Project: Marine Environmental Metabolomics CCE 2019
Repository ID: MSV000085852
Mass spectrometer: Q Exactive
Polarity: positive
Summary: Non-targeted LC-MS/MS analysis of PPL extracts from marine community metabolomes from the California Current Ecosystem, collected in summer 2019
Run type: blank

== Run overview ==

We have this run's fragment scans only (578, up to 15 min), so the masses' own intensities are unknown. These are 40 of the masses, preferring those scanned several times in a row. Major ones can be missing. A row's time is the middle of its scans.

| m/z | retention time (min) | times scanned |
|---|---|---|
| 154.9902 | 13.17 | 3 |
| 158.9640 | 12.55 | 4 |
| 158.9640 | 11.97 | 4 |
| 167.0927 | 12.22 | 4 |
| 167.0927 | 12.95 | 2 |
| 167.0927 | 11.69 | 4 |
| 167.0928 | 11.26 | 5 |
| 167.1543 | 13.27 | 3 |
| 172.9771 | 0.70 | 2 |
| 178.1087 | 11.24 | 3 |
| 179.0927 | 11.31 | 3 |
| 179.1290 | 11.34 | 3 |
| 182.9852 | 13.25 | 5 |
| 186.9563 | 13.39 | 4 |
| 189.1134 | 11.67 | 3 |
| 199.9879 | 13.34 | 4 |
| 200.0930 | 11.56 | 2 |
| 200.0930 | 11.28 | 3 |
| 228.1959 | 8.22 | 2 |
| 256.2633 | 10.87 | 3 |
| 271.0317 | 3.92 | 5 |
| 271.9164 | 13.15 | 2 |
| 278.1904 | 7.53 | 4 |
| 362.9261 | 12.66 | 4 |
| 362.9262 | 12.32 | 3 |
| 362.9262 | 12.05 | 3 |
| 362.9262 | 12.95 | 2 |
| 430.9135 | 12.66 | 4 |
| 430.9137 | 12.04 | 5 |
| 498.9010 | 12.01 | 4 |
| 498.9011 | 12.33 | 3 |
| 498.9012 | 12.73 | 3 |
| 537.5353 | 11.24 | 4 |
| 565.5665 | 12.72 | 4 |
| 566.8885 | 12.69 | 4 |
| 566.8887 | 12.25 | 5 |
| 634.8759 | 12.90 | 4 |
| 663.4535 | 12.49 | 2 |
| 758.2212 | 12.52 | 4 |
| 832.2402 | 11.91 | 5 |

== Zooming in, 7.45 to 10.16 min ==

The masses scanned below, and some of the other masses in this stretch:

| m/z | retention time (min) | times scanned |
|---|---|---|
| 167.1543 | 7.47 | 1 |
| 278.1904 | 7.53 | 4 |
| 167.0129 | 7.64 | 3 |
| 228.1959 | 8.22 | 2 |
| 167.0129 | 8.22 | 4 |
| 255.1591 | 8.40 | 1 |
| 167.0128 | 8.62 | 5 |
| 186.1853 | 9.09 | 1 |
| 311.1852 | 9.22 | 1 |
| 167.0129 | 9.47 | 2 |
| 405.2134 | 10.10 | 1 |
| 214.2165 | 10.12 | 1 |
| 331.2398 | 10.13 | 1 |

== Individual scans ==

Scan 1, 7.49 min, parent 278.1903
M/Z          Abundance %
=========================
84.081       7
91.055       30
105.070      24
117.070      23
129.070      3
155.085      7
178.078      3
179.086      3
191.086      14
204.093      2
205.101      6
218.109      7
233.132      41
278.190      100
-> Ion formula C20H24N+; adduct and structure open. (p = 1.00). Class: Dibenzocycloheptenes.
Fragment ions:
  m/z 84.081 C5H10N+
  m/z 91.055 C7H7+
  m/z 105.070 C8H9+
  m/z 117.070 C9H9+
  m/z 129.070 C10H9+
  m/z 155.085 C12H11+
  m/z 179.086 C14H11+ loss of C6H13N
  m/z 191.086 C15H11+ loss of C5H13N
  m/z 205.101 C16H13+ loss of C4H11N
  m/z 218.109 C17H14+•
  m/z 278.190 precursor

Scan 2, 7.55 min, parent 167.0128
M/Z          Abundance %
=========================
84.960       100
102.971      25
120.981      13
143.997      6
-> Likely inorganic or metal-containing ion. (p = 0.80)

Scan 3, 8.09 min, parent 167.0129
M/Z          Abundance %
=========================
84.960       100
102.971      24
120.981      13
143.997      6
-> Likely inorganic or metal-containing ion. (p = 0.80)

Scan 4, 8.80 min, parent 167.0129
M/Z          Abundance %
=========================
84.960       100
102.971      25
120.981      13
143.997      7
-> Likely inorganic or metal-containing ion. (p = 0.80)

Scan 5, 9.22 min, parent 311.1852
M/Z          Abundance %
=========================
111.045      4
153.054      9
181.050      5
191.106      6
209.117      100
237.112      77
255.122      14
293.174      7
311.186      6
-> Likely formula C17H26O5 ([M+H]+, ion C17H27O5+). (p = 0.83).
Fragment ions:
  m/z 111.045 C6H7O2+
  m/z 153.054 C8H9O3+
  m/z 181.050 C9H9O4+
  m/z 209.117 C12H17O3+
  m/z 237.112 C13H17O4+ loss of C4H10O
  m/z 311.186 precursor

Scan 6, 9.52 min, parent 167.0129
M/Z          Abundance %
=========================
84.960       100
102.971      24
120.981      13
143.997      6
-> Likely inorganic or metal-containing ion. (p = 0.80)

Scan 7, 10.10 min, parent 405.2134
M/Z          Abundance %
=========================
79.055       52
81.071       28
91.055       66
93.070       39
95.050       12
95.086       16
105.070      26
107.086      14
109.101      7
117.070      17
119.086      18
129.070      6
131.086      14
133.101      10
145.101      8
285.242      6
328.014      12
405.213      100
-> Best ion formula, uncertain: C20H29N4O5+. This spectrum alone may not be enough to confirm it. (p = 0.59).
Fragment ions:
  m/z 79.055 C6H7+
  m/z 81.071 C6H9+
  m/z 91.055 C7H7+
  m/z 93.070 C7H9+
  m/z 95.050 C6H7O+
  m/z 95.086 C7H11+
  m/z 105.070 C8H9+
  m/z 107.086 C8H11+
  m/z 109.101 C8H13+
  m/z 117.070 C9H9+
  m/z 119.086 C9H11+
  m/z 129.070 C10H9+
  m/z 131.086 C10H11+
  m/z 133.101 C10H13+
  m/z 145.101 C11H13+
  m/z 405.213 precursor

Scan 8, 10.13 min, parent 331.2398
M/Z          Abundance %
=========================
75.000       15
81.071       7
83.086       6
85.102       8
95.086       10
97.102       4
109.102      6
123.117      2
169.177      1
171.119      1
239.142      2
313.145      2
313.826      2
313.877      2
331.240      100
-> Fragments with one fitting formula: 123.117 C9H15+, 109.102 C8H13+, 97.102 C7H13+, 95.086 C7H11+, 85.102 C6H13+, 83.086 C6H11+, 81.071 C6H9+. Tentative formulas, best first: C18H36O3P+, score 0.27. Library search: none.

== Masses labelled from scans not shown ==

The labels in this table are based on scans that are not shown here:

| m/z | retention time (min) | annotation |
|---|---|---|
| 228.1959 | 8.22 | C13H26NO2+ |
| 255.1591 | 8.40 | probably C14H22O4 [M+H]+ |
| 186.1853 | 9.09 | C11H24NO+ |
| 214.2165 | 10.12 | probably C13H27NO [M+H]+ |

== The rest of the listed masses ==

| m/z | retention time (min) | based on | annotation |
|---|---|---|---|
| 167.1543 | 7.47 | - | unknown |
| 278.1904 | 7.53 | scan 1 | C20H24N+ |
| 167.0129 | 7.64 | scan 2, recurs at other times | probably an inorganic or metal-containing ion (perhaps background, or a peak's tail) |
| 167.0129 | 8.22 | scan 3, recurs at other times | probably an inorganic or metal-containing ion (perhaps background, or a peak's tail) |
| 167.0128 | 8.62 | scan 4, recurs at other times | probably an inorganic or metal-containing ion (perhaps background, or a peak's tail) |
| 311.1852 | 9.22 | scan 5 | probably C17H26O5 [M+H]+ |
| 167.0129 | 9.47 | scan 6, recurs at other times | probably an inorganic or metal-containing ion (perhaps background, or a peak's tail) |
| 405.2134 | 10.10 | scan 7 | tentatively C20H29N4O5+ |
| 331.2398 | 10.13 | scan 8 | unknown |